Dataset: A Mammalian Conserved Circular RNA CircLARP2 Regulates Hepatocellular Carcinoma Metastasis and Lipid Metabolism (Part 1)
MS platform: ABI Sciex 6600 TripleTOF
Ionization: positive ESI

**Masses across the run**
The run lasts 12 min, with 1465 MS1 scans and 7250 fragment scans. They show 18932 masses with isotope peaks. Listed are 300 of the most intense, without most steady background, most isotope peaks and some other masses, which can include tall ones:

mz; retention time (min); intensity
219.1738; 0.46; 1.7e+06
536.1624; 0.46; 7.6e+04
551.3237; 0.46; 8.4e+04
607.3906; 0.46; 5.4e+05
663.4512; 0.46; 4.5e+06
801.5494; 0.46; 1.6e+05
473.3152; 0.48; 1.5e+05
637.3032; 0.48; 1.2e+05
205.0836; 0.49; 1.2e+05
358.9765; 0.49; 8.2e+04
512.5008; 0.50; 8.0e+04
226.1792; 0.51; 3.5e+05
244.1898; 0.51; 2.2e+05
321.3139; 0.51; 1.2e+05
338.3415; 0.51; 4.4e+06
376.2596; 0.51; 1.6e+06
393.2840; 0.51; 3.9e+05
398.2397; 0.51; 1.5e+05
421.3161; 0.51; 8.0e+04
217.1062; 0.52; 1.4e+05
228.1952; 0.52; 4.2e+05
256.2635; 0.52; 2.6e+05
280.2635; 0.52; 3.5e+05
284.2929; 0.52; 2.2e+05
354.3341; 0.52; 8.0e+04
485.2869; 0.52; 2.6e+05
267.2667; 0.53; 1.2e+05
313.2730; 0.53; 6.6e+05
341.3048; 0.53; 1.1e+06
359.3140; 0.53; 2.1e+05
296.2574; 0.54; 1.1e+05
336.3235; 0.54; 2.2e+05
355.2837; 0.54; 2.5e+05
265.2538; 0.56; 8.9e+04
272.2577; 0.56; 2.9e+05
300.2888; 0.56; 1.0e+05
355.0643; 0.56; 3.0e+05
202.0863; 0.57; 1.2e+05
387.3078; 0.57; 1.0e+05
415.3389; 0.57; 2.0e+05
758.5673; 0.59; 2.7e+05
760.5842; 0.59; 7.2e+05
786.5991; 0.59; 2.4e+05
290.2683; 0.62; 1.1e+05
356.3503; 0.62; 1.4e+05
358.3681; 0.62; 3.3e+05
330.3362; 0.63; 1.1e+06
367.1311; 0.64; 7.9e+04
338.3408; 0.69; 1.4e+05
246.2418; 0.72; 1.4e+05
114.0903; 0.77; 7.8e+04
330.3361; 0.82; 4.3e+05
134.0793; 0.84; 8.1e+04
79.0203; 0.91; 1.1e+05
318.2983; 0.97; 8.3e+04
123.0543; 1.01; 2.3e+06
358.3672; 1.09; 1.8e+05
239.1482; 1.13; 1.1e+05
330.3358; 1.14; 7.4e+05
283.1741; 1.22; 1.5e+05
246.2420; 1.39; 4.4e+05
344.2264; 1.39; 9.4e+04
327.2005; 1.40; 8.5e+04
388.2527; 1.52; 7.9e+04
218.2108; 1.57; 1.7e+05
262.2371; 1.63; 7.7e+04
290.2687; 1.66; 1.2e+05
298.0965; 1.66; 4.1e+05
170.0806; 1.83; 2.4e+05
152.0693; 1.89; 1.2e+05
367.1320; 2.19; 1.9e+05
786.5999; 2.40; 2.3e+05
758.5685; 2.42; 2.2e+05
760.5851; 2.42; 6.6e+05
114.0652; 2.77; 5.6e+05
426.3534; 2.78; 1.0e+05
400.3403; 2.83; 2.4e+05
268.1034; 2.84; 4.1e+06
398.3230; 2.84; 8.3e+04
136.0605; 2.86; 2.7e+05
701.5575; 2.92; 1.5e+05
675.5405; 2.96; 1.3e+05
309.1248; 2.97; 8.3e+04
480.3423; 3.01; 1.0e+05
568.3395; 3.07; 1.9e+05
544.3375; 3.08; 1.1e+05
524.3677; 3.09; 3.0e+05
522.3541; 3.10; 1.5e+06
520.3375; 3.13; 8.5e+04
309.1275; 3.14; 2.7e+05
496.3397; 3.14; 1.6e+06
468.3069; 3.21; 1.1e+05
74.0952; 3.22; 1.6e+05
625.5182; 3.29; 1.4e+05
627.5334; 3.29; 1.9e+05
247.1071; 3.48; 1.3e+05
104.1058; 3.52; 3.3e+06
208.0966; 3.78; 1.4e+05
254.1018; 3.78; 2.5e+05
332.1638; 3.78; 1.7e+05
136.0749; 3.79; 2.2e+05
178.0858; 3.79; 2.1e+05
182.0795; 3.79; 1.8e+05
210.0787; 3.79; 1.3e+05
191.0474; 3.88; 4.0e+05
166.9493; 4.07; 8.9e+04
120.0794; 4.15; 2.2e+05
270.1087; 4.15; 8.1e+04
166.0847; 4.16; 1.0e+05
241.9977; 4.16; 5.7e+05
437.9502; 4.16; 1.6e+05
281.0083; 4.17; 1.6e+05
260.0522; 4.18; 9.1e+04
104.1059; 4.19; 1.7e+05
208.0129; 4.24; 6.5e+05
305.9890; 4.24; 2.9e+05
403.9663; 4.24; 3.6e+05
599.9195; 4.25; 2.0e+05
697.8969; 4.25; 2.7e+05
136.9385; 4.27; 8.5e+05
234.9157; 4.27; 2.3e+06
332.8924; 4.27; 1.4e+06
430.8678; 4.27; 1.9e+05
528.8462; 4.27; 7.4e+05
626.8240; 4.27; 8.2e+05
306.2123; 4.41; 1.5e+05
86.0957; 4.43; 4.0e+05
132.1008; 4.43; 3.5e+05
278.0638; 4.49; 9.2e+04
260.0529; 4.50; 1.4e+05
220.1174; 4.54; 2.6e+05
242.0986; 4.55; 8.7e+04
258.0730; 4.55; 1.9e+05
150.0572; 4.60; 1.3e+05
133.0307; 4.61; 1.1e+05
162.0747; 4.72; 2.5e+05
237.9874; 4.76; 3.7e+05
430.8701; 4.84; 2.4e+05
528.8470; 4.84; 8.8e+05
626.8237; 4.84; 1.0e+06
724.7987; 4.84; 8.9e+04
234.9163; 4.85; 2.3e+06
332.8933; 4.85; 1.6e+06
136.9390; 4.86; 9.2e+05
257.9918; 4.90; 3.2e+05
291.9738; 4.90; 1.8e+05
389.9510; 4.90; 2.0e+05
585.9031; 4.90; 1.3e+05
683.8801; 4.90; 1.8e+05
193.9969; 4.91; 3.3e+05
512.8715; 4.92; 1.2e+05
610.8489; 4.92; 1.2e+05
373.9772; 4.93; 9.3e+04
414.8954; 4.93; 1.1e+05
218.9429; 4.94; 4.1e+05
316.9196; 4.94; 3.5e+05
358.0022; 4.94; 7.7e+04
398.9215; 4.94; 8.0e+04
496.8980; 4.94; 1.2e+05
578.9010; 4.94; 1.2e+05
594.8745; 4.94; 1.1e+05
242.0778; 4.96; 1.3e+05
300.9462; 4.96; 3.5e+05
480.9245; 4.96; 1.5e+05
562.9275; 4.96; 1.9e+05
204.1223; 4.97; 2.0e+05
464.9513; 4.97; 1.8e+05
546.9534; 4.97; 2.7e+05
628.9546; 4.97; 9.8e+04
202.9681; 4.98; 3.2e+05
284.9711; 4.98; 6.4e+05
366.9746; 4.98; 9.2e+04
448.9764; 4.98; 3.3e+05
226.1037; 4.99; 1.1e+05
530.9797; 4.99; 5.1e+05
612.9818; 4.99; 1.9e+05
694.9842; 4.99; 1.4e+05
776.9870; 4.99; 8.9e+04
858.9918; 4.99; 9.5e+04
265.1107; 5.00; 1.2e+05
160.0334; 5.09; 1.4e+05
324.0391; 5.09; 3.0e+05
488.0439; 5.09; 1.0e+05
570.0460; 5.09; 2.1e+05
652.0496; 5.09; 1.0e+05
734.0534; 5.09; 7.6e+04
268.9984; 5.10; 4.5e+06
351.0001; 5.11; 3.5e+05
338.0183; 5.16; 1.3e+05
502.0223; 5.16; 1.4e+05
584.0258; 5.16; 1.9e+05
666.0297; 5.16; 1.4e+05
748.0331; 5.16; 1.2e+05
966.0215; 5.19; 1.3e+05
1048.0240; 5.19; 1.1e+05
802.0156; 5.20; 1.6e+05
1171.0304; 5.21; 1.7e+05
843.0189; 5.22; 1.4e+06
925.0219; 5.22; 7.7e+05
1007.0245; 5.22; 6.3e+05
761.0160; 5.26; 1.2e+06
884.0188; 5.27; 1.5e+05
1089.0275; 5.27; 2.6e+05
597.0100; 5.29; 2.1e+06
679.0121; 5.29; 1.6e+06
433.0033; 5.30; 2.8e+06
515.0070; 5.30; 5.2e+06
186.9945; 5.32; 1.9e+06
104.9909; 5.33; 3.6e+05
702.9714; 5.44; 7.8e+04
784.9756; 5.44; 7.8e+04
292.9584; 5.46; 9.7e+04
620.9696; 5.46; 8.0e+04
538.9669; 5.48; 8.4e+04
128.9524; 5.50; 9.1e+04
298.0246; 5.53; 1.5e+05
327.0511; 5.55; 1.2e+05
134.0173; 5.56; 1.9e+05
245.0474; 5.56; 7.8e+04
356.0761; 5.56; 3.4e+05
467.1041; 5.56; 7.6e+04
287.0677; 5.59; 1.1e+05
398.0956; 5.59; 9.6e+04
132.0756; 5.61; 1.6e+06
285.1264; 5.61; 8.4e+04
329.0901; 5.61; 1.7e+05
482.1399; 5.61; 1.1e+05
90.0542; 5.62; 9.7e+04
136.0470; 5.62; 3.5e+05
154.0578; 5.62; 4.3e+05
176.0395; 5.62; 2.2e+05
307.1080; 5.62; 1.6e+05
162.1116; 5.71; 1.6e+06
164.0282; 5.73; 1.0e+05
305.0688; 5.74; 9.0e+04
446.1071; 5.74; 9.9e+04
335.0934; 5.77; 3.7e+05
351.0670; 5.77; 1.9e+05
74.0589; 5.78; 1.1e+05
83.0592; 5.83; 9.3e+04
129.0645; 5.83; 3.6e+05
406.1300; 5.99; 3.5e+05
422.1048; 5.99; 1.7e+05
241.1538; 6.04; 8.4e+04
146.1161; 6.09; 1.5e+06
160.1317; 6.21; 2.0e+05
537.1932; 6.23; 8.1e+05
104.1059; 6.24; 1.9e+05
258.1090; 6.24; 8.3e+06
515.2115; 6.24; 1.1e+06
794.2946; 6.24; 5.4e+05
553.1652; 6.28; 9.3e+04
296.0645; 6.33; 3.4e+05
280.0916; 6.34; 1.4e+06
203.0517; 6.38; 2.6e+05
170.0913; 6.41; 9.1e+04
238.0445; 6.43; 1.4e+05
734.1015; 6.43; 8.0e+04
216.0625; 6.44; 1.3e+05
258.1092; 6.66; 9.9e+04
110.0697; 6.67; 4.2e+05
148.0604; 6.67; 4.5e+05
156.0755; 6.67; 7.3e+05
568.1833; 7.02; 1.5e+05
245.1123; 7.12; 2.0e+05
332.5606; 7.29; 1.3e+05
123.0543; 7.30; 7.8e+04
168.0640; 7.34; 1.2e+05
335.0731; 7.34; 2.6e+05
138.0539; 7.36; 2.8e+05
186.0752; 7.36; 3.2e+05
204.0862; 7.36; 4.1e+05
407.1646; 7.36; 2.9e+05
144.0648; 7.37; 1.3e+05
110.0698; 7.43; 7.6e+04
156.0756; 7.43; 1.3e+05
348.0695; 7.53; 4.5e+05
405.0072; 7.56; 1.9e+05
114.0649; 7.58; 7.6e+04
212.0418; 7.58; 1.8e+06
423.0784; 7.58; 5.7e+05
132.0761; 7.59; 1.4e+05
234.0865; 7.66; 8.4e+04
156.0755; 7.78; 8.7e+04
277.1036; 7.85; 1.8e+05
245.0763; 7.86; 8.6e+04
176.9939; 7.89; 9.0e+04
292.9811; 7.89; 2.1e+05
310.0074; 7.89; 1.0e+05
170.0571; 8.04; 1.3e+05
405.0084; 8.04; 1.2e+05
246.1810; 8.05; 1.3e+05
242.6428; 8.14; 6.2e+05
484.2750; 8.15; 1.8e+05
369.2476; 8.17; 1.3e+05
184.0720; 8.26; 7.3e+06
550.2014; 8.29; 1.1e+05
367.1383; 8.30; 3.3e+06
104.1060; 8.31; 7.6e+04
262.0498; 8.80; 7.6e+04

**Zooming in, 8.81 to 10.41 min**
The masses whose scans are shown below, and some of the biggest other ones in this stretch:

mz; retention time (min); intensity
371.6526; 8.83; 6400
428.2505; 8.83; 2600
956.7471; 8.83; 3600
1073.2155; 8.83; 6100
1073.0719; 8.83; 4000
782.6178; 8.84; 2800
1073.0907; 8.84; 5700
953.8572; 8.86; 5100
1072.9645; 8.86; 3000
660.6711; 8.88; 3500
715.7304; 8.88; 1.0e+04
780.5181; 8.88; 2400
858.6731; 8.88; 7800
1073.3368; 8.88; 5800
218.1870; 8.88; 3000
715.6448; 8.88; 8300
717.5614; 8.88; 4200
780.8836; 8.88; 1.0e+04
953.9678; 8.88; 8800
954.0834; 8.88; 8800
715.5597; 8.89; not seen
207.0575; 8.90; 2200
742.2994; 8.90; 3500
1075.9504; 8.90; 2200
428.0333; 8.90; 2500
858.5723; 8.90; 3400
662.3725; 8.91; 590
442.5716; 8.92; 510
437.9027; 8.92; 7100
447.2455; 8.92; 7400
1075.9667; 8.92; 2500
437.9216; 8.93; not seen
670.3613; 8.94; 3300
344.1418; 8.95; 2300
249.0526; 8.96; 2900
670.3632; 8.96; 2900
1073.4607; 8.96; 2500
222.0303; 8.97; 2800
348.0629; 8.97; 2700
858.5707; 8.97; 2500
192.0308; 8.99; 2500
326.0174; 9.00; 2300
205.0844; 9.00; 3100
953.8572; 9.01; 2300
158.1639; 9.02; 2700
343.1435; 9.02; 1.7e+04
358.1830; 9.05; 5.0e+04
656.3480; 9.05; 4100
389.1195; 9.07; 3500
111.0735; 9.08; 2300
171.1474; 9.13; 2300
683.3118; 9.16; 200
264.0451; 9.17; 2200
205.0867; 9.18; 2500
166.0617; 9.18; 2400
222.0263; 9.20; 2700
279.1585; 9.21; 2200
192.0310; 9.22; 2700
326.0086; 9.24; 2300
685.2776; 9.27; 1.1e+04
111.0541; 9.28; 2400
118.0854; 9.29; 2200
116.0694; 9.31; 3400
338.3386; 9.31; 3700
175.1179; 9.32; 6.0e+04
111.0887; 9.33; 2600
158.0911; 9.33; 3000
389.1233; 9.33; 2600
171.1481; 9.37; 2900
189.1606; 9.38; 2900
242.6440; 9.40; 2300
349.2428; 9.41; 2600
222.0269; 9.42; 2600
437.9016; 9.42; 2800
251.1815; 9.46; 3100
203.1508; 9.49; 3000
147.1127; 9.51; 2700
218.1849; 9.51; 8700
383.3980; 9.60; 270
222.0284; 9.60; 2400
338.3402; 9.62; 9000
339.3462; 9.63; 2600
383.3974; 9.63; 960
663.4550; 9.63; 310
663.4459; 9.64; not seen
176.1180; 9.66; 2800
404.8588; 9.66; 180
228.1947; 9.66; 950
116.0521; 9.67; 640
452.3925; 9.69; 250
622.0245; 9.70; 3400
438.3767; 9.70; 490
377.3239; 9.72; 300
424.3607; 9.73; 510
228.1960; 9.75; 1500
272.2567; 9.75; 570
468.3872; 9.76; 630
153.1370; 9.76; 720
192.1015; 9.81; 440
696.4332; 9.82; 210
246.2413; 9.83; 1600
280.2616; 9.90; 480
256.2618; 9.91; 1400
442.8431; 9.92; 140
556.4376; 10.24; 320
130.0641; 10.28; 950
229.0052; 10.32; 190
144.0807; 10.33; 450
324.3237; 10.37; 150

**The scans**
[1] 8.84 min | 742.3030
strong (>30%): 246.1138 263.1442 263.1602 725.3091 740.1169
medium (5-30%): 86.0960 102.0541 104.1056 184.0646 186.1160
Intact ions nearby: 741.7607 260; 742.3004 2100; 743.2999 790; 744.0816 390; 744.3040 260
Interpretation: By mass alone: 104.1056 C5H14NO+, 102.0541 C4H8NO2+, 86.0960 C5H12N+. Possible markers: 104.1056 (choline), 86.0960 (leucine or isoleucine immonium). No formula scored well. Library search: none.

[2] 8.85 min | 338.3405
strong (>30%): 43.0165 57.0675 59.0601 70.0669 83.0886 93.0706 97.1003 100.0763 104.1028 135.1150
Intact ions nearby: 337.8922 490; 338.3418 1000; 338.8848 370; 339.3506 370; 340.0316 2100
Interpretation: By mass alone: 97.1003 C7H13+, 93.0706 C7H9+, 59.0601 C2H7N2+, 43.0165 C2H3O+. No formula scored well. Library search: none.

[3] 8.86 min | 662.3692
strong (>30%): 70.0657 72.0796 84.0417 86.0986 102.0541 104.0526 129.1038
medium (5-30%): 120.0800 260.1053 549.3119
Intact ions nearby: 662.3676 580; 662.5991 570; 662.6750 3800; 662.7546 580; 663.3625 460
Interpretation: By mass alone: 102.0541 C4H8NO2+, 72.0796 C4H10N+, 70.0657 C4H8N+. Possible markers: 70.0657 (proline immonium). No formula scored well. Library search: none. The spectrum may be mixed.

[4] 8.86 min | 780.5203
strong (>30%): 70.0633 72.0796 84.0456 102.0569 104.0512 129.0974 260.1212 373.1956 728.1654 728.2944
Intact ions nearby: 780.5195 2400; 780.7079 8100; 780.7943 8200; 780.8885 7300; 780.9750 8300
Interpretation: By mass alone: 84.0456 C4H6NO+, 72.0796 C4H10N+. Possible markers: 84.0456 (glutamate or glutamine fragment). No formula scored well. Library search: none. The spectrum may be mixed.

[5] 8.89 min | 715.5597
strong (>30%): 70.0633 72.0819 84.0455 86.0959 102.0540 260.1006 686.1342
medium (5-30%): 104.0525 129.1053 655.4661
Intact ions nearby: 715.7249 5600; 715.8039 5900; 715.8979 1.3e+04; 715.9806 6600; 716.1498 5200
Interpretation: By mass alone: 102.0540 C4H8NO2+, 86.0959 C5H12N+, 84.0455 C4H6NO+, 72.0819 C4H10N+. Possible markers: 86.0959 (leucine or isoleucine immonium), 84.0455 (glutamate or glutamine fragment). No formula scored well. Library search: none.

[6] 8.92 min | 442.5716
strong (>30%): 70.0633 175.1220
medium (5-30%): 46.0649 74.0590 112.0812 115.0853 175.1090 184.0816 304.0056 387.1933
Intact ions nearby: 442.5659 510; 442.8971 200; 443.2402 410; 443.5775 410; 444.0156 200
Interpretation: By mass alone: 115.0853 C5H11N2O+, 74.0590 C3H8NO+, 46.0649 C2H8N+. No formula scored well. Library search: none.

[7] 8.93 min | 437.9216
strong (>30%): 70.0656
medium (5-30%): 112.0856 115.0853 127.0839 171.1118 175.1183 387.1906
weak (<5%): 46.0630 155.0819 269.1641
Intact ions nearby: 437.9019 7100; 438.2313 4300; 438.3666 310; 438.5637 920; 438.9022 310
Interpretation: By mass alone: 115.0853 C5H11N2O+, 70.0656 C4H8N+. Possible markers: 70.0656 (proline immonium). No formula scored well. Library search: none.

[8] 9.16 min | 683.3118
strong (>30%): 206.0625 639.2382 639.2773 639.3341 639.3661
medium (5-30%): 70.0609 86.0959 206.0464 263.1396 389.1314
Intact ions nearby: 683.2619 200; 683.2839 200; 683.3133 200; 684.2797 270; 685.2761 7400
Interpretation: By mass alone: 86.0959 C5H12N+. Possible markers: 86.0959 (leucine or isoleucine immonium). No formula scored well. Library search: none. The spectrum may be mixed.

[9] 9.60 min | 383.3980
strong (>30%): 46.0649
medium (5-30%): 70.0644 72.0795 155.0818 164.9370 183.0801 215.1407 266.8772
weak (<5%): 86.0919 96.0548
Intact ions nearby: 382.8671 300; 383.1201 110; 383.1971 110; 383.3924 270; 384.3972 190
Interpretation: By mass alone: 72.0795 C4H10N+, 70.0644 C4H8N+, 46.0649 C2H8N+. Formula candidates: C24H51N2O+, score 0.13. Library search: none.

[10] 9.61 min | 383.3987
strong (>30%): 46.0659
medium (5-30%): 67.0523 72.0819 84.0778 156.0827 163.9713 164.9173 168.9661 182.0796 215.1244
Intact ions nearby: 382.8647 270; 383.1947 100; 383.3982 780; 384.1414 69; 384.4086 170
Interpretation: By mass alone: 72.0819 C4H10N+, 46.0659 C2H8N+. Formula candidates: C24H51N2O+, score 0.14. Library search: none.

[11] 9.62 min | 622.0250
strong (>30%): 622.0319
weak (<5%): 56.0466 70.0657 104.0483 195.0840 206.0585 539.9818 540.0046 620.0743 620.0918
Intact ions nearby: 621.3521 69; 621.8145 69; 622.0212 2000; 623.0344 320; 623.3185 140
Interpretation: By mass alone: 70.0657 C4H8N+. Possible markers: 70.0657 (proline immonium). No formula scored well. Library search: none.

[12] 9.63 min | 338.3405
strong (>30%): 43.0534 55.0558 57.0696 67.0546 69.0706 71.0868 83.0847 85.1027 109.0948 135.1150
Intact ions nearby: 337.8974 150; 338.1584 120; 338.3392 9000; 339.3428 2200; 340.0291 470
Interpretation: Composition C22H44NO+; not identified further. Much of the strong signal is not assigned to this ion.

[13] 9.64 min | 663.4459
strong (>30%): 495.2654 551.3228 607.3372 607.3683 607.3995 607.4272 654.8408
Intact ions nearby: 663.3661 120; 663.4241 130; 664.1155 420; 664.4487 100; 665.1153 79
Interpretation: Best ion formula, uncertain: C42H64O4P+. This scan alone may not settle the call.

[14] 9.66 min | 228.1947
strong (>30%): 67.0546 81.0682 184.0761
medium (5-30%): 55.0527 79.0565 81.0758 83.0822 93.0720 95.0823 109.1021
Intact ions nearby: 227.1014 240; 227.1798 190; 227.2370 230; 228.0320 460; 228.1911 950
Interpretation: By mass alone: 109.1021 C8H13+, 67.0546 C5H7+, 55.0527 C4H7+. No formula scored well. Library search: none.

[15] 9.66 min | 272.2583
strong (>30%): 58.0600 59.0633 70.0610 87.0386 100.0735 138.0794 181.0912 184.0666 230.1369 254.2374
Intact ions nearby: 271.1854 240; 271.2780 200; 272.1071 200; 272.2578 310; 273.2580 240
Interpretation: Best ion formula, uncertain: C16H34NO2+. Much of the strong signal is not assigned to this ion. The spectrum may be mixed.

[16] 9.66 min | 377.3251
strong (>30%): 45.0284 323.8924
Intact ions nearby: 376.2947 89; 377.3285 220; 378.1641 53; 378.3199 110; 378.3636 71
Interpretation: Best ion formula, uncertain: C21H45O5+. Another ion of the same compound would help confirm this. Much of the strong signal is not assigned to this ion. The spectrum may be mixed.

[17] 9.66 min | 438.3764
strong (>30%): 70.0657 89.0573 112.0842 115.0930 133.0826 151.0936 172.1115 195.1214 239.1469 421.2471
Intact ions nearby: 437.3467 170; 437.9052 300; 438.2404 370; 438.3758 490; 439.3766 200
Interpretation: Composition C23H52NO6+; not identified further. This scan alone may not settle the call. Much of the strong signal is not assigned to this ion. The spectrum may be mixed.

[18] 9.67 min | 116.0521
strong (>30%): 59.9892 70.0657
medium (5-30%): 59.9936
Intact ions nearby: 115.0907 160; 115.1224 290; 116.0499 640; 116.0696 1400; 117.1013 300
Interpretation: Ion C5H10NS+, likely [M+H]+ of C5H9NS; structure open. This scan alone may not settle the call. The spectrum may be mixed.
Peak formulas, by exact mass: 70.0657 C4H8N+ (loss of CH2S) | 59.9892 CH2NS+ (loss of C4H8)
Possible structures for C5H9NS [M+H]+ (probability): 0.15 Butyl isothiocyanate, CCCCN=C=S | 0.85 none of these

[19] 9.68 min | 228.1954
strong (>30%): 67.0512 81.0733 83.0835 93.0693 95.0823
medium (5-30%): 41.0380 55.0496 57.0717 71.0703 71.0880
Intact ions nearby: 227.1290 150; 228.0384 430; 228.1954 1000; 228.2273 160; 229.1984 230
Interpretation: Best ion formula, uncertain: C13H26NO2+. Much of the strong signal is not assigned to this ion.

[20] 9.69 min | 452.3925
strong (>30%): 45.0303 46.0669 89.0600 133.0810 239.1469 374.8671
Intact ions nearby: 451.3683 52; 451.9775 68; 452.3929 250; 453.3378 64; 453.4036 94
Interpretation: Ion C24H54NO6+, likely [M+NH4]+ of C24H50O6; structure open. Likely class: Organooxygen compounds. This scan alone may not settle the call. The spectrum may be mixed.
Peak formulas, by exact mass: 239.1469 C10H23O6+
Possible structures for C24H50O6 [M+NH4]+ (probability): 0.28 CCCCCCCCCCCCCCOCCOCCOCCOCCOCCO | 0.06 CCCCCCCCCCCCC(C)OCCOCCOCCOCCOCCO (in silico) | 0.66 none of these

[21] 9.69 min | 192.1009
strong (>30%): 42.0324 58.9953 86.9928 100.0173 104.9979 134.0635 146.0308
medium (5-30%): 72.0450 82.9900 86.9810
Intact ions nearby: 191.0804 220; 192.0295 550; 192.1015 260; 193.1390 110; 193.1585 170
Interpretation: By mass alone: 72.0450 C3H6NO+, 42.0324 C2H4N+. No formula scored well. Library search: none. The spectrum may be mixed.

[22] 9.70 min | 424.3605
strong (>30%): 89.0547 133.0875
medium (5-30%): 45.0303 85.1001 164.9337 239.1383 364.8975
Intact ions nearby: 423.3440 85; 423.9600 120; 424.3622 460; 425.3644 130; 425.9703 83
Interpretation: Composition C22H50NO6+; not identified further. This scan alone may not settle the call. The spectrum may be mixed.

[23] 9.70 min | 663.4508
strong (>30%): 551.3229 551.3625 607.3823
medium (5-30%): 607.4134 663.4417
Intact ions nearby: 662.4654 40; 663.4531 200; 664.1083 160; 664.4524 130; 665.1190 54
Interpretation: Tentatively Tris(2,4-di-tert-butylphenyl)phosphate, CC(C)(C)c1ccc(OP(=O)(Oc2ccc(C(C)(C)C)cc2C(C)(C)C)Oc2ccc(C(C)(C)C)cc2C(C)(C)C)c(C(C)(C)C)c1 or a related isomer (C42H63O4P, [M+H]+). This scan alone may not settle the call. The spectrum may be mixed.
Peak formulas, by exact mass: 551.3625 C35H52O3P+ | 551.3229 C34H48O4P+
Possible structures for C42H63O4P [M+H]+ (probability): 0.41 Tris(2,4-di-tert-butylphenyl)phosphate, CC(C)(C)c1ccc(OP(=O)(Oc2ccc(C(C)(C)C)cc2C(C)(C)C)Oc2ccc(C(C)(C)C)cc2C(C)(C)C)c(C(C)(C)C)c1 | 0.59 none of these

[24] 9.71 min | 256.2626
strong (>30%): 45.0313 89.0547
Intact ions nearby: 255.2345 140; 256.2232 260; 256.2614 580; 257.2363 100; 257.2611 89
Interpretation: Best ion formula, uncertain: C16H34NO+. This scan alone may not settle the call. Much of the strong signal is not assigned to this ion. The spectrum may be mixed.

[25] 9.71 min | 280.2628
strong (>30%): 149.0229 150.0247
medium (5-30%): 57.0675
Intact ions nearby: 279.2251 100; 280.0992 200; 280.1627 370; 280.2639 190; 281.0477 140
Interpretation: Best ion formula, uncertain: C18H34NO+. The call may need more than this one scan. Much of the strong signal is not assigned to this ion. The spectrum may be mixed.

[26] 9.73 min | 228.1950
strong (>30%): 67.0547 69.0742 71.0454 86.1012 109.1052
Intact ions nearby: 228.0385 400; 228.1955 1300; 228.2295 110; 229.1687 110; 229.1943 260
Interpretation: Composition C13H26NO2+; not identified further. Much of the strong signal is not assigned to this ion.

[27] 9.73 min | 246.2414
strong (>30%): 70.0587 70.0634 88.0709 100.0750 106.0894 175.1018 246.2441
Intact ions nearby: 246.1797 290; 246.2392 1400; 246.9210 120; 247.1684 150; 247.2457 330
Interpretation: Composition C14H32NO2+; not identified further. This scan alone may not settle the call. Much of the strong signal is not assigned to this ion.

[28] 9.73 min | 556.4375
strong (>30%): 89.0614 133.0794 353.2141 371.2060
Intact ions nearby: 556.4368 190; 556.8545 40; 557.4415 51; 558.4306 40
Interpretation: Composition C28H62NO9+; not identified further. This scan alone may not settle the call. Much of the strong signal is not assigned to this ion. The spectrum may be mixed.

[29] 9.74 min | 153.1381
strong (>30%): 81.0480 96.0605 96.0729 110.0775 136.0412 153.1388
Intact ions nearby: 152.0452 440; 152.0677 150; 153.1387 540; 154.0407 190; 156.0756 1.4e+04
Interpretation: Best ion formula, uncertain: C9H17N2+. This scan alone may not settle the call. Much of the strong signal is not assigned to this ion.

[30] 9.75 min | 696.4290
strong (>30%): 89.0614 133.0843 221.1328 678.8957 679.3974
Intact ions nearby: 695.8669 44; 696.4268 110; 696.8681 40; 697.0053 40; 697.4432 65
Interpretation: Best ion formula, uncertain: C30H66NO16+. This scan alone may not settle the call. The spectrum may be mixed.

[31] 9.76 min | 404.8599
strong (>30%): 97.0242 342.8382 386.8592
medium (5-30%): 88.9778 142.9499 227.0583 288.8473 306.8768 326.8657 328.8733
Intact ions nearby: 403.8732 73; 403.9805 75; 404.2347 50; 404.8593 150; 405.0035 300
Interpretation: Reads as inorganic or metal-containing ion. The spectrum may be mixed.

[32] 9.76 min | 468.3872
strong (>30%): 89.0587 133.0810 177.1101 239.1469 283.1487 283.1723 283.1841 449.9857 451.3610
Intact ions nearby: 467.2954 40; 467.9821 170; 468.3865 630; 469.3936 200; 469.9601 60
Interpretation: Best ion formula, uncertain: C24H54NO7+. This scan alone may not settle the call. Much of the strong signal is not assigned to this ion.

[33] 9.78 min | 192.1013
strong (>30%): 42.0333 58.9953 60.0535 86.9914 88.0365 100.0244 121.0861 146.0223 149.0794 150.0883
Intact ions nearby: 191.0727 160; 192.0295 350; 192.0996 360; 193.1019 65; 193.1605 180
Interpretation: Best ion formula, uncertain: C11H14NO2+. The call may need more than this one scan. Much of the strong signal is not assigned to this ion. The spectrum may be mixed.

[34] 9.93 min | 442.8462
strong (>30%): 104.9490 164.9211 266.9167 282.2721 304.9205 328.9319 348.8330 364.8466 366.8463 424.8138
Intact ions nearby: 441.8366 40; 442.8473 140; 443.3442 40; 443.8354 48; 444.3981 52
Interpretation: Reads as inorganic or metal-containing ion. The spectrum may be mixed.

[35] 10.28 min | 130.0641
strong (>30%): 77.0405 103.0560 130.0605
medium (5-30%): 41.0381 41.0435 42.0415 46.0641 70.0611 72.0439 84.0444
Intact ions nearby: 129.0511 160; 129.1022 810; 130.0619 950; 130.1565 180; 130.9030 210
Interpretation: By mass alone: 41.0381 C3H5+. No formula scored well. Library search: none.

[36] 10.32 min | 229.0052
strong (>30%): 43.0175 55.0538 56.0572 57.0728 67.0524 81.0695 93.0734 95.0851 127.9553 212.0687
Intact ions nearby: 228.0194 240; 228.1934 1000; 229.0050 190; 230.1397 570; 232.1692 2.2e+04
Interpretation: No formula scored well. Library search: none. The spectrum may be mixed.

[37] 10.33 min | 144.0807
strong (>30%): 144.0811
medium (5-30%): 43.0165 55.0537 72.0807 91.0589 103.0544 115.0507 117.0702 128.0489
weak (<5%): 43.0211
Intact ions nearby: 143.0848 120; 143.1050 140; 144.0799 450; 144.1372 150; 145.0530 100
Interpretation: Best ion formula, uncertain: C10H10N+.

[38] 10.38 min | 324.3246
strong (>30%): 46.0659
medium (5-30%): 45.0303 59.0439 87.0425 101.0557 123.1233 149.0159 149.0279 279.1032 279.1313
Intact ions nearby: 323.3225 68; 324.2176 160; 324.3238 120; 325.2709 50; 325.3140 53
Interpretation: Best ion formula, uncertain: C21H42NO+. The spectrum may be mixed.
Peak formulas, by exact mass: 46.0659 C2H8N+

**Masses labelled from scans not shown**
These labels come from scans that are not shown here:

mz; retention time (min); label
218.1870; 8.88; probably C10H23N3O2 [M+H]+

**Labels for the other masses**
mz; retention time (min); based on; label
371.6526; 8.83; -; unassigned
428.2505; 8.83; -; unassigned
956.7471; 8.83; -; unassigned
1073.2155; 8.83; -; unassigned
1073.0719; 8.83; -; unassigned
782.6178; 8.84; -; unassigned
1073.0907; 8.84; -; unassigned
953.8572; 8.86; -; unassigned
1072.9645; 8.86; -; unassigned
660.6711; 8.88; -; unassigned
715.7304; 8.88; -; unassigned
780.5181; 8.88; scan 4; unassigned
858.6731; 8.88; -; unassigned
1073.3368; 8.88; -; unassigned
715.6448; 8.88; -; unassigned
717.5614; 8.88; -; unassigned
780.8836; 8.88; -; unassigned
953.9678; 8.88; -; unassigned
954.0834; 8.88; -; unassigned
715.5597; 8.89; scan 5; unassigned
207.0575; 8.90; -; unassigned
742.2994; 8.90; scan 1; unassigned
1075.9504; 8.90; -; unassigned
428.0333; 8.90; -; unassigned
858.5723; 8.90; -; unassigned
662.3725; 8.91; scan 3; unassigned
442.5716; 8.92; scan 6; unassigned
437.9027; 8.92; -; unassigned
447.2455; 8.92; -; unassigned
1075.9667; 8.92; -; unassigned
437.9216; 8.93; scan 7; unassigned
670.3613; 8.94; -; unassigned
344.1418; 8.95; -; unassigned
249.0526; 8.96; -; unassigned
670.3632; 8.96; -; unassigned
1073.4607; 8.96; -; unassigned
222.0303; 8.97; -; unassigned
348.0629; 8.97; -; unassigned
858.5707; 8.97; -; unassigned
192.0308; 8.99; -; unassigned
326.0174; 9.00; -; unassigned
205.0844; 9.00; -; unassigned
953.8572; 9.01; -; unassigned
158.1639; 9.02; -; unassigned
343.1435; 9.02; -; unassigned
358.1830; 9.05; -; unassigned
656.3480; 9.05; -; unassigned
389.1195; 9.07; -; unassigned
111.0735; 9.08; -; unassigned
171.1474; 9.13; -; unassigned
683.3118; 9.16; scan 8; unassigned
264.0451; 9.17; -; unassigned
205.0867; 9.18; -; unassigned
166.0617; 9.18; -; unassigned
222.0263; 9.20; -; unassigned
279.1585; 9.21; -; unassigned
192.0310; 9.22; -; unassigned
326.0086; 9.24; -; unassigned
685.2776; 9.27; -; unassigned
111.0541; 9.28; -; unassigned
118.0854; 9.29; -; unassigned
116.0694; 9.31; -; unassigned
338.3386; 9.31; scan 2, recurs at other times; unassigned (perhaps background, or a peak's tail)
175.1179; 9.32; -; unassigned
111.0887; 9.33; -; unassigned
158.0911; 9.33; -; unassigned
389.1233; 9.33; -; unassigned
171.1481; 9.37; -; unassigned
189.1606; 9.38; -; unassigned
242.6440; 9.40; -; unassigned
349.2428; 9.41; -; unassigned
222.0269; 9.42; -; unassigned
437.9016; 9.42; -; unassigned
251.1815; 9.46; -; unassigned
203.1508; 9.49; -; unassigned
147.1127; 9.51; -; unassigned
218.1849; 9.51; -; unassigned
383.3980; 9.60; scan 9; unassigned
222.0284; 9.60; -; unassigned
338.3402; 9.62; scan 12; probably C22H44NO+ (the spectrum may be mixed)
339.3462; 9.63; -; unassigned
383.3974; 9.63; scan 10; unassigned
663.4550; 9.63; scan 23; tentatively Tris(2,4-di-tert-butylphenyl)phosphate or an isomer, C42H63O4P [M+H]+ (the spectrum may be mixed), usually a lab contaminant
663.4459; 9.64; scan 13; tentatively C42H64O4P+ (not in the survey scan, so doubtful)
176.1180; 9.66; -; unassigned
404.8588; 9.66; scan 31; probably an inorganic or metal-containing ion
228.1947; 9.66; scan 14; unassigned
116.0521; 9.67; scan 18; probably C5H9NS [M+H]+ (the spectrum may be mixed)
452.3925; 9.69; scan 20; probably C24H50O6 [M+NH4]+ (the spectrum may be mixed)
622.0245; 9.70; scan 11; unassigned
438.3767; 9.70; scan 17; probably C23H52NO6+ (the spectrum may be mixed)
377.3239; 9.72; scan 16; tentatively C21H45O5+ (the spectrum may be mixed)
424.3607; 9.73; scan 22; probably C22H50NO6+ (the spectrum may be mixed)
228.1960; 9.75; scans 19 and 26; tentatively C13H26NO2+ (the spectrum may be mixed)
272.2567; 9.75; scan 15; tentatively C16H34NO2+ (the spectrum may be mixed)
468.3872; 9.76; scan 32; tentatively C24H54NO7+ (the spectrum may be mixed)
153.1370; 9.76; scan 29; tentatively C9H17N2+ (the spectrum may be mixed)
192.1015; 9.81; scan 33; tentatively C11H14NO2+ (the spectrum may be mixed)
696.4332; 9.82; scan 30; tentatively C30H66NO16+ (the spectrum may be mixed)
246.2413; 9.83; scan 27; probably C14H32NO2+ (the spectrum may be mixed)
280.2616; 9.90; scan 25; tentatively C18H34NO+ (the spectrum may be mixed)
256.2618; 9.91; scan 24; tentatively C16H34NO+ (the spectrum may be mixed)
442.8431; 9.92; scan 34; probably an inorganic or metal-containing ion
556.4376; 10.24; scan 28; probably C28H62NO9+ (the spectrum may be mixed)
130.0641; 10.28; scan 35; unassigned
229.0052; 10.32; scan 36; unassigned
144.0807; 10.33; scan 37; tentatively C10H10N+
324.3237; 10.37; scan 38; tentatively C21H42NO+ (the spectrum may be mixed)